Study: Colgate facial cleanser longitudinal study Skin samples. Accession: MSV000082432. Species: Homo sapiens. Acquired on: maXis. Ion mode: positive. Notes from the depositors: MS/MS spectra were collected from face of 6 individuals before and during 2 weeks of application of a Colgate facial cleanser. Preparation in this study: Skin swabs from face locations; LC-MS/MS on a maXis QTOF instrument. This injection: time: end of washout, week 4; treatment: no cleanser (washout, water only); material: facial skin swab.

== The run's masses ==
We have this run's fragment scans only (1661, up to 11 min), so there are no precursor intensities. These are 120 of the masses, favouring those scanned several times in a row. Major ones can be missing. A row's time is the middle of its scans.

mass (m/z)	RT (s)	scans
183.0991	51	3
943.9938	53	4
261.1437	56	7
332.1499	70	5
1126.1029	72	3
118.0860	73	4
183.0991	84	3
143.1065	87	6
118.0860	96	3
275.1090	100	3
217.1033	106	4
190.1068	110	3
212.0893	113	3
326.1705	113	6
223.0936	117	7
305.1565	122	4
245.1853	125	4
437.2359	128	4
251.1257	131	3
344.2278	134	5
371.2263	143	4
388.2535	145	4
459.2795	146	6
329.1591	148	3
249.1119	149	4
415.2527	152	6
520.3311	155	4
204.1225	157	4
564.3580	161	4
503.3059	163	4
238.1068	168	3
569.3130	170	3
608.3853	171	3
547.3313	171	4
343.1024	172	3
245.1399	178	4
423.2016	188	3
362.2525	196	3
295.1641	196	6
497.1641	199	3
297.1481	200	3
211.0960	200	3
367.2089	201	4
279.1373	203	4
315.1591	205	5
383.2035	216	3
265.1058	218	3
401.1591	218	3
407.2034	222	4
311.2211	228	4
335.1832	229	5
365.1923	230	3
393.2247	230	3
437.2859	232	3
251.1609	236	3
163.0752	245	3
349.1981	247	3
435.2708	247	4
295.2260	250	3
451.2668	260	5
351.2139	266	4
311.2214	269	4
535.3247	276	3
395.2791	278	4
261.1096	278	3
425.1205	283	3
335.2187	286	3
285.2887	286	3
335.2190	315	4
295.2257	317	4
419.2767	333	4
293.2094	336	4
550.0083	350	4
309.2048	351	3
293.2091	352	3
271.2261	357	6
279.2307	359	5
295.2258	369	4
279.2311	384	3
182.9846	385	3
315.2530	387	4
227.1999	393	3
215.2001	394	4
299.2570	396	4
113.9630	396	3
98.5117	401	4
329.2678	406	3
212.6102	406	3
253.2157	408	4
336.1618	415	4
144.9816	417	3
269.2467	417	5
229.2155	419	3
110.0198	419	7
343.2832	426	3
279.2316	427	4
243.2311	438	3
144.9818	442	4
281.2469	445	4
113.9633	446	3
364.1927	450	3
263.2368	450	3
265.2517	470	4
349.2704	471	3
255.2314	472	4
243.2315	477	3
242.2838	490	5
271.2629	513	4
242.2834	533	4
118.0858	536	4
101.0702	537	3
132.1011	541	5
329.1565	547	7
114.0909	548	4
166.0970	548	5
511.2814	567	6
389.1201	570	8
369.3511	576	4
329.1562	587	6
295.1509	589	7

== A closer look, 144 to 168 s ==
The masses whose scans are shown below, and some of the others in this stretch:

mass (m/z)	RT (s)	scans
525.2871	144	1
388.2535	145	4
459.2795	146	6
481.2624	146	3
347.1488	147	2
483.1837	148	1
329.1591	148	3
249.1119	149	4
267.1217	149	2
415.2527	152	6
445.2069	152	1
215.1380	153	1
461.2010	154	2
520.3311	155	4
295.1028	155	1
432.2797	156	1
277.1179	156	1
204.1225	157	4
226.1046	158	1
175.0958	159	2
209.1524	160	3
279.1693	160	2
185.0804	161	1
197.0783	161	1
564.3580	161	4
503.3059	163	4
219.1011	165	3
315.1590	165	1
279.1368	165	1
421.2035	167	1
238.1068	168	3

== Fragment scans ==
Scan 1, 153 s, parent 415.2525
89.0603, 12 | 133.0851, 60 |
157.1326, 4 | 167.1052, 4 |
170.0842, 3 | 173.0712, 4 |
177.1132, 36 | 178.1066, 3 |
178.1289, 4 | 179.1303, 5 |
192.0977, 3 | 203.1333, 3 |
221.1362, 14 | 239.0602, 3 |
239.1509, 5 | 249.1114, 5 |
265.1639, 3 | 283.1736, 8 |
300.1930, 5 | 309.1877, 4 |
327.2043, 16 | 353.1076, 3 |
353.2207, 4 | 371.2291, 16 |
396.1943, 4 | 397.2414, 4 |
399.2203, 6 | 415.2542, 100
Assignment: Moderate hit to Nonaethylene glycol, OCCOCCOCCOCCOCCOCCOCCOCCOCCO; C18H38O10 as [M+H]+. The formula is firmer than the structure.
Peak assignments: 89.0603 = C4H9O2+ | 133.0851 = C6H13O3+ | 177.1132 = C8H17O4+ | 265.1639 = C12H25O6+ | 283.1736 = C12H27O7+ | 371.2291 = C16H35O9+ loss of C2H4O | 397.2414 = C18H37O9+ loss of H2O | 415.2542 = precursor

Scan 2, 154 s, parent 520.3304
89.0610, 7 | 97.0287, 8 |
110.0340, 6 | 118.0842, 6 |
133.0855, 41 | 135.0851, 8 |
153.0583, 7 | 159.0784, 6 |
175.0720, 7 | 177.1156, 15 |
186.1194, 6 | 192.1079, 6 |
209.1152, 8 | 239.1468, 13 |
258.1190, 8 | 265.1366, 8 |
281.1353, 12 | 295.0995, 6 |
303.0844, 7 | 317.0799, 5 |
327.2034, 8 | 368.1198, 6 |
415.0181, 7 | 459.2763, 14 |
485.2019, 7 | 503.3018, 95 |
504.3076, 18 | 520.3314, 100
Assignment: Likely undecaethylene glycol, OCCOCCOCCOCCOCCOCCOCCOCCOCCOCCOCCO or a close isomer (C22H46O12, [M+NH4]+). (p = 0.75).
Chance of each structure for C22H46O12 [M+NH4]+: undecaethylene glycol, OCCOCCOCCOCCOCCOCCOCCOCCOCCOCCOCCO (43%) | none of these (57%)
Peak assignments: 97.0287 = C5H5O2+ | 133.0855 = C6H13O3+ | 209.1152 = C12H17O3+ | 239.1468 = C10H23O6+ | 258.1190 = C8H20NO8+ | 327.2034 = C14H31O8+ | 459.2763 = C20H43O11+ loss of C2H7NO | 503.3018 = C22H47O12+ loss of NH3 | 520.3314 = precursor

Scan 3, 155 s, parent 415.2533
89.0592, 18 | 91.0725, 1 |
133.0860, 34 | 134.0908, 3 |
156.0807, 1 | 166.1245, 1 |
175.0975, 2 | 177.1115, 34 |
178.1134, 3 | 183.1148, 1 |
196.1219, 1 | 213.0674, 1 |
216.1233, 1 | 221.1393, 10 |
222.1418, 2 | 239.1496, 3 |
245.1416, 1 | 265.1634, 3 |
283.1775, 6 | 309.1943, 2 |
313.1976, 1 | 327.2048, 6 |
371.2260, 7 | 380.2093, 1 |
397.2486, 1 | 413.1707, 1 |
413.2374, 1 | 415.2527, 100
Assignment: C18H38O10, seen as [M+H]+. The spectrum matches Nonaethylene glycol, OCCOCCOCCOCCOCCOCCOCCOCCOCCO (MSI level 2). Stereochemistry is not determined.
Peak assignments: 89.0592 = C4H9O2+ | 133.0860 = C6H13O3+ | 175.0975 = C8H15O4+ | 177.1115 = C8H17O4+ | 221.1393 = C10H21O5+ | 239.1496 = C10H23O6+ | 265.1634 = C12H25O6+ | 371.2260 = C16H35O9+ loss of C2H4O | 415.2527 = precursor

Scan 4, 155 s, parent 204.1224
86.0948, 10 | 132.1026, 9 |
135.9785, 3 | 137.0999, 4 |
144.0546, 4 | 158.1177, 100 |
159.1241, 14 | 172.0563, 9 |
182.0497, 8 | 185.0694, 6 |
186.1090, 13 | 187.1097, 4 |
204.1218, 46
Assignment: Composition C9H18NO4+; not identified further. (p = 0.97). Class: Carboxylic acids and derivatives. A better scan would help confirm this.
Peak assignments: 132.1026 = C6H14NO2+ loss of C3H4O2 | 158.1177 = C8H16NO2+ loss of CH2O2 | 204.1218 = precursor

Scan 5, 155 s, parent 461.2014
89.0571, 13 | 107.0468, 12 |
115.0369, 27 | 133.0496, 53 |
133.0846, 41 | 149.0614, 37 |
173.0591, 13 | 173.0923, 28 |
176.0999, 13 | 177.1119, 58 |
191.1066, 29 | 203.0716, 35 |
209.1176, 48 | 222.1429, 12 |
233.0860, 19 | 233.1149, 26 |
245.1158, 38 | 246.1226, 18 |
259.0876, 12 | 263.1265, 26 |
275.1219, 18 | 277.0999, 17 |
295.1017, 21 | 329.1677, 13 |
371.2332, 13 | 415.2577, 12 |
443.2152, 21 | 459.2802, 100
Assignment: Composition C21H33O11+; not identified further. A better scan would help confirm this.

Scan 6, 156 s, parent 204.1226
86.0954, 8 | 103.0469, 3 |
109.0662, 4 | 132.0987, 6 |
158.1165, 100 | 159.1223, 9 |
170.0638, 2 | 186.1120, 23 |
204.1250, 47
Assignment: Composition C9H18NO4+; not identified further. (p = 0.92). Class: Carboxylic acids and derivatives.
Peak assignments: 86.0954 = C5H12N+ | 158.1165 = C8H16NO2+ loss of CH2O2 | 186.1120 = C9H16NO3+ loss of H2O | 204.1250 = precursor

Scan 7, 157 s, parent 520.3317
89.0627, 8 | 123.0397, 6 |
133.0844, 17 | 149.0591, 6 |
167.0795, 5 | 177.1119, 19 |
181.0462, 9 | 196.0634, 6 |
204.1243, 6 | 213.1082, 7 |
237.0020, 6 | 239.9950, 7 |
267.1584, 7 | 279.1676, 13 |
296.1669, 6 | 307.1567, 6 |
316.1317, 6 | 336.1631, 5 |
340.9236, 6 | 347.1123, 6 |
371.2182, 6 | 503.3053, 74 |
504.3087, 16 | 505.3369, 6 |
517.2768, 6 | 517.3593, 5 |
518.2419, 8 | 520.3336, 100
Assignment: [M+NH4]+ of C22H46O12, probably undecaethylene glycol, OCCOCCOCCOCCOCCOCCOCCOCCOCCOCCOCCO. A better scan would help confirm this. (p = 0.78).
Chance of each structure for C22H46O12 [M+NH4]+: undecaethylene glycol, OCCOCCOCCOCCOCCOCCOCCOCCOCCOCCOCCO (78%) | none of these (22%)
Peak assignments: 133.0844 = C6H13O3+ | 149.0591 = C9H9O2+ | 177.1119 = C8H17O4+ | 204.1243 = C9H18NO4+ | 267.1584 = C15H23O4+ | 503.3053 = C22H47O12+ loss of NH3 | 520.3336 = precursor

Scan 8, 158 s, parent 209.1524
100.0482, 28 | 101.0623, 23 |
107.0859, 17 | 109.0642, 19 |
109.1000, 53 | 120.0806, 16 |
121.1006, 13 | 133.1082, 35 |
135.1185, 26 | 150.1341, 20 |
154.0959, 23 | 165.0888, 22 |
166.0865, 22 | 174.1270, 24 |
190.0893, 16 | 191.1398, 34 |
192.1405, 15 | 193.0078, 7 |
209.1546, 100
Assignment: Fragments with one fitting formula: 107.0859 C8H11+. No formula scored well. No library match.

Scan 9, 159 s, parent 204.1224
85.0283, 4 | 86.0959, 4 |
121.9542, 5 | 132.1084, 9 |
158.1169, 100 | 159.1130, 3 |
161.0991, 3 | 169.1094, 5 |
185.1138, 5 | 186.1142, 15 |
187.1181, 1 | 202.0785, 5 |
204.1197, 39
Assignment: Composition C9H18NO4+; not identified further. A better scan would help confirm this. (p = 0.98).
Peak assignments: 86.0959 = C5H12N+ | 158.1169 = C8H16NO2+ loss of CH2O2

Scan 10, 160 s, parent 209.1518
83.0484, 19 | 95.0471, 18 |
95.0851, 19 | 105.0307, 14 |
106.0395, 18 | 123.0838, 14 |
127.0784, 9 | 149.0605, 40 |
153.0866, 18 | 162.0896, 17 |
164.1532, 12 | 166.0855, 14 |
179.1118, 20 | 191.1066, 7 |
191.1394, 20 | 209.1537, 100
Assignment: Composition C13H21O2+; not identified further. A better scan would help confirm this.

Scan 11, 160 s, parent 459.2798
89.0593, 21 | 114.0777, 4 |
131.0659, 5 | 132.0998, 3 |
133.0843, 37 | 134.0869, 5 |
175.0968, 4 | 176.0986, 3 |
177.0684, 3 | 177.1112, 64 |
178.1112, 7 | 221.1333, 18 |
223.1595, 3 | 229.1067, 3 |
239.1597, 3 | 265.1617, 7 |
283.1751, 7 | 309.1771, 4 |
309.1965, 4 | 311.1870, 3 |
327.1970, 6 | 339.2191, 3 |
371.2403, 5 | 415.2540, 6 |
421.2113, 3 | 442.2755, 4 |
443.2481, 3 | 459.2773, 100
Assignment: decaethylene glycol, OCCOCCOCCOCCOCCOCCOCCOCCOCCOCCO; C20H42O11, [M+H]+. No standard was run. (p = 0.91). Class: Organooxygen compounds.
Chance of each structure for C20H42O11 [M+H]+: decaethylene glycol, OCCOCCOCCOCCOCCOCCOCCOCCOCCOCCO (91%) | none of these (9%)
Peak assignments: 89.0593 = C4H9O2+ | 175.0968 = C8H15O4+ | 177.0684 = C14H9+ | 177.1112 = C8H17O4+ | 221.1333 = C17H17+ | 229.1067 = C11H17O5+ | 283.1751 = C12H27O7+ | 311.1870 = C17H27O5+ | 415.2540 = C18H39O10+ loss of C2H4O | 443.2481 = C19H39O11+ loss of CH4 | 459.2773 = precursor

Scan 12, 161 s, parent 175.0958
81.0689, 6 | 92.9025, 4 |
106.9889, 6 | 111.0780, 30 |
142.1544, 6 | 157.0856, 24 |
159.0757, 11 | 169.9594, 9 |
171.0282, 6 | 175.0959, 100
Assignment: Composition C8H15O4+; not identified further. A better scan would help confirm this.

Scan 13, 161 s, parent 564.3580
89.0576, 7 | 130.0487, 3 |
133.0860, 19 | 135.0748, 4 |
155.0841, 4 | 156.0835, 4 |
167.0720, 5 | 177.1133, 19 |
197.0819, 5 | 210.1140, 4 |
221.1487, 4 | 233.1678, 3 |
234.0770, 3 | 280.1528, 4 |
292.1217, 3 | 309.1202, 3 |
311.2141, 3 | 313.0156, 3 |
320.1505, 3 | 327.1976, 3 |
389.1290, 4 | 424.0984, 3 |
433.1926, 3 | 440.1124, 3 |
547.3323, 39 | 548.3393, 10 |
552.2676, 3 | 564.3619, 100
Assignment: [M+NH4]+ of C24H50O13, probably dodecaethylene glycol, OCCOCCOCCOCCOCCOCCOCCOCCOCCOCCOCCOCCO. (p = 0.83).
Chance of each structure for C24H50O13 [M+NH4]+: dodecaethylene glycol, OCCOCCOCCOCCOCCOCCOCCOCCOCCOCCOCCOCCO (83%) | none of these (17%)
Peak assignments: 133.0860 = C6H13O3+ | 155.0841 = C12H11+ | 177.1133 = C8H17O4+ | 197.0819 = C10H13O4+ | 234.0770 = C12H12NO4+ | 280.1528 = C15H22NO4+ | 547.3323 = C24H51O13+ loss of NH3 | 564.3619 = precursor

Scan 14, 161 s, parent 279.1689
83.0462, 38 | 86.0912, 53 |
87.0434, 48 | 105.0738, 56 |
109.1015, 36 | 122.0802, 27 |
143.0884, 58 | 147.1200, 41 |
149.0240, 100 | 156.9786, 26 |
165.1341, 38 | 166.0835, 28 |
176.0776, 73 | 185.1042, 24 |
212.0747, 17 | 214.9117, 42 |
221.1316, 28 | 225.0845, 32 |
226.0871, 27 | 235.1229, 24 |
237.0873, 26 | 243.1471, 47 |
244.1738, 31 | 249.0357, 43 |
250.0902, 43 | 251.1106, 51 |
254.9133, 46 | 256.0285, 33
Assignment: Composition C15H23N2O3+; not identified further. A better scan would help confirm this.

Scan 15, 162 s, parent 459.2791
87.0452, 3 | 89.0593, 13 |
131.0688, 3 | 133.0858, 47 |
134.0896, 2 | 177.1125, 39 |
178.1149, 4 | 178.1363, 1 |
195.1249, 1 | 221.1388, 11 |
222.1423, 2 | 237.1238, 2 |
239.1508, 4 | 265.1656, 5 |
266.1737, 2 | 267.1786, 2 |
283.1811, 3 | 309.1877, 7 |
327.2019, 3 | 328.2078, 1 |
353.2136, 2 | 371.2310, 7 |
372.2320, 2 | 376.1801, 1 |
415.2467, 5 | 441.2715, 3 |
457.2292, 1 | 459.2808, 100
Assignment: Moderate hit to decaethylene glycol, OCCOCCOCCOCCOCCOCCOCCOCCOCCOCCO; C20H42O11 as [M+H]+. The formula is firmer than the structure.
Peak assignments: 87.0452 = C4H7O2+ | 89.0593 = C4H9O2+ | 131.0688 = C6H11O3+ | 133.0858 = C6H13O3+ | 177.1125 = C8H17O4+ | 221.1388 = C10H21O5+ | 265.1656 = C12H25O6+ | 267.1786 = C12H27O6+ | 327.2019 = C14H31O8+ | 353.2136 = C16H33O8+ | 441.2715 = C20H41O10+ loss of H2O | 459.2808 = precursor

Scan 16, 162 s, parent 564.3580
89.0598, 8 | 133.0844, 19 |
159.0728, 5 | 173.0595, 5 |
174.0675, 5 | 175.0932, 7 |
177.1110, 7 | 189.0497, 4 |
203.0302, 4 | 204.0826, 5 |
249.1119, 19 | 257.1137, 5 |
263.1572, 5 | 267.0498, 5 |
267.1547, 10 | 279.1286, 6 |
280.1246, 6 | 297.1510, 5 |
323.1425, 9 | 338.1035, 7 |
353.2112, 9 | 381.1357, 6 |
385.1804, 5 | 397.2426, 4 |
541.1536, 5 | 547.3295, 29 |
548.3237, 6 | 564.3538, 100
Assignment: Ion formula probably C24H54NO13+.

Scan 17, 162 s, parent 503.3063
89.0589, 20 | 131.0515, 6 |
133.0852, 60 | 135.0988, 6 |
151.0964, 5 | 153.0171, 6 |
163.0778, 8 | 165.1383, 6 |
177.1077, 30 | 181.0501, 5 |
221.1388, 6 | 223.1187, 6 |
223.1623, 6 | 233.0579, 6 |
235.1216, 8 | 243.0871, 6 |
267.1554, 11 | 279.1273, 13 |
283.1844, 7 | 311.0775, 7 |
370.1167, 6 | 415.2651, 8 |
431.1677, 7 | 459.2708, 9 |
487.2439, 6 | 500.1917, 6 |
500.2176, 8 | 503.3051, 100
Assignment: Composition C22H47O12+; not identified further. A better scan would help confirm this.

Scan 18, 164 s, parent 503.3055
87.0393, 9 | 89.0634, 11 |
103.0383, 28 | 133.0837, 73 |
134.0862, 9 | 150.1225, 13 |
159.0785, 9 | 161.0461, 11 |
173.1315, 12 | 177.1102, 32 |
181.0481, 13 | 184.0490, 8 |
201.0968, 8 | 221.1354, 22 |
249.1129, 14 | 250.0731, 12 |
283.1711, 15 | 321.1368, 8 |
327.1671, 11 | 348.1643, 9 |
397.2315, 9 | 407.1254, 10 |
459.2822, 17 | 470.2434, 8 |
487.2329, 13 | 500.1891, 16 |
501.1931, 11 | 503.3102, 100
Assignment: Composition C22H47O12+; not identified further. Possibly formed in the source. Some main peaks are unassigned, so the spectrum may be mixed.

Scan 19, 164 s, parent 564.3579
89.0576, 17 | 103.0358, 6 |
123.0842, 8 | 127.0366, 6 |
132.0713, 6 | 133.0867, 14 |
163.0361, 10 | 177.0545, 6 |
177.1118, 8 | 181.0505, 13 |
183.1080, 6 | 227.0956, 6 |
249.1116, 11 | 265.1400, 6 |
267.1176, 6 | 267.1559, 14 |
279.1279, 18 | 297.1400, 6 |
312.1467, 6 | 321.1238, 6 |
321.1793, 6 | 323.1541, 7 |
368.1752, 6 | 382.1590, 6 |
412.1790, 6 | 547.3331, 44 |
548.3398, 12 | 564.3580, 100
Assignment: Composition C24H54NO13+; not identified further. A better scan would help confirm this.

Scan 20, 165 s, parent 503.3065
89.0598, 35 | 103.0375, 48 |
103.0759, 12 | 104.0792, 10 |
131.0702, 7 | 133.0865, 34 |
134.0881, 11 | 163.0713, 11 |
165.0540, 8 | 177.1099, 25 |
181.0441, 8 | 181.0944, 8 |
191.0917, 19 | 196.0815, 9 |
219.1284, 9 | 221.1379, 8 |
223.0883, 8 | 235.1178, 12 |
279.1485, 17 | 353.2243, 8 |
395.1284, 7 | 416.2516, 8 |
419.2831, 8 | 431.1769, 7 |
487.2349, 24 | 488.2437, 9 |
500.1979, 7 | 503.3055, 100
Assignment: Composition C22H47O12+; not identified further. A better scan would help confirm this.

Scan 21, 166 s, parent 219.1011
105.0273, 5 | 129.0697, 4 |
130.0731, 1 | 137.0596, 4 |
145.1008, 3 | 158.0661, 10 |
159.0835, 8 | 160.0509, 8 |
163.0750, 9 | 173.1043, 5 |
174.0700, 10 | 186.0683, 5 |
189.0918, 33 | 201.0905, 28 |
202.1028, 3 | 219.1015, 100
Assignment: Composition C13H15O3+; not identified further. (p = 1.00).
Peak assignments: 129.0697 = C10H9+ loss of C3H6O3 | 137.0596 = C8H9O2+ loss of C5H6O | 145.1008 = C11H13+ loss of C2H2O3 | 163.0750 = C10H11O2+ loss of C3H4O | 189.0918 = C12H13O2+ loss of CH2O | 201.0905 = C13H13O2+ loss of H2O | 219.1015 = precursor

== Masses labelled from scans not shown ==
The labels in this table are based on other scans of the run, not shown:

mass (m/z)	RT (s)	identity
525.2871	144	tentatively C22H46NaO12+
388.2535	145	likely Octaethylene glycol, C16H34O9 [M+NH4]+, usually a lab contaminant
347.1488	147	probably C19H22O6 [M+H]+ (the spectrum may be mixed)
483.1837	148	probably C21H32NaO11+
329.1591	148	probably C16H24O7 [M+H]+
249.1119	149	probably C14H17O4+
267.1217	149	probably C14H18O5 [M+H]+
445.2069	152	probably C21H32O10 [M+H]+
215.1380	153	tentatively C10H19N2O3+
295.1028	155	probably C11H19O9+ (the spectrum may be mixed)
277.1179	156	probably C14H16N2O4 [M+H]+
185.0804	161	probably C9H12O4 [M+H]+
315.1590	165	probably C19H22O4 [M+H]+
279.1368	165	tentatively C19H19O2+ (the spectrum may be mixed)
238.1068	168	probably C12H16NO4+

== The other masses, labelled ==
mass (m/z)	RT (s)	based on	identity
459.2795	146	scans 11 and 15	decaethylene glycol, C20H42O11 [M+H]+, usually a lab contaminant
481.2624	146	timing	probably [M+Na]+ of the molecule that gives 459.2795 (decaethylene glycol), usually a lab contaminant
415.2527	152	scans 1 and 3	putatively Nonaethylene glycol, C18H38O10 [M+H]+, usually a lab contaminant
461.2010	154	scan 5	probably C21H33O11+
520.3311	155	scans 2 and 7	likely undecaethylene glycol or an isomer, C22H46O12 [M+NH4]+, usually a lab contaminant
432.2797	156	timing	probably [M+NH4]+ of the molecule that gives 415.2527 (putatively Nonaethylene glycol), usually a lab contaminant
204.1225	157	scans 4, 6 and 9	probably C9H18NO4+
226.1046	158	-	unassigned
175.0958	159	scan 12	probably C8H15O4+
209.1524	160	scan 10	probably C13H21O2+
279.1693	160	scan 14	probably C15H23N2O3+
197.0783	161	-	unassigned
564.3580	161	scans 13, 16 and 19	likely dodecaethylene glycol, C24H50O13 [M+NH4]+, usually a lab contaminant
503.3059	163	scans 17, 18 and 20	probably C22H47O12+, in a PEG-type series, so probably a contaminant
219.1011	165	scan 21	C13H15O3+
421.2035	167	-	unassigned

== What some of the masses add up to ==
- At 146 s, 2 masses probably come from one molecule, decaethylene glycol (C20H42O11), usually a lab contaminant: 459.2795 [M+H]+ and 481.2624 [M+Na]+.
- At 152 s, 2 masses probably come from one molecule, putatively Nonaethylene glycol (C18H38O10), usually a lab contaminant: 415.2527 [M+H]+ and 432.2797 [M+NH4]+.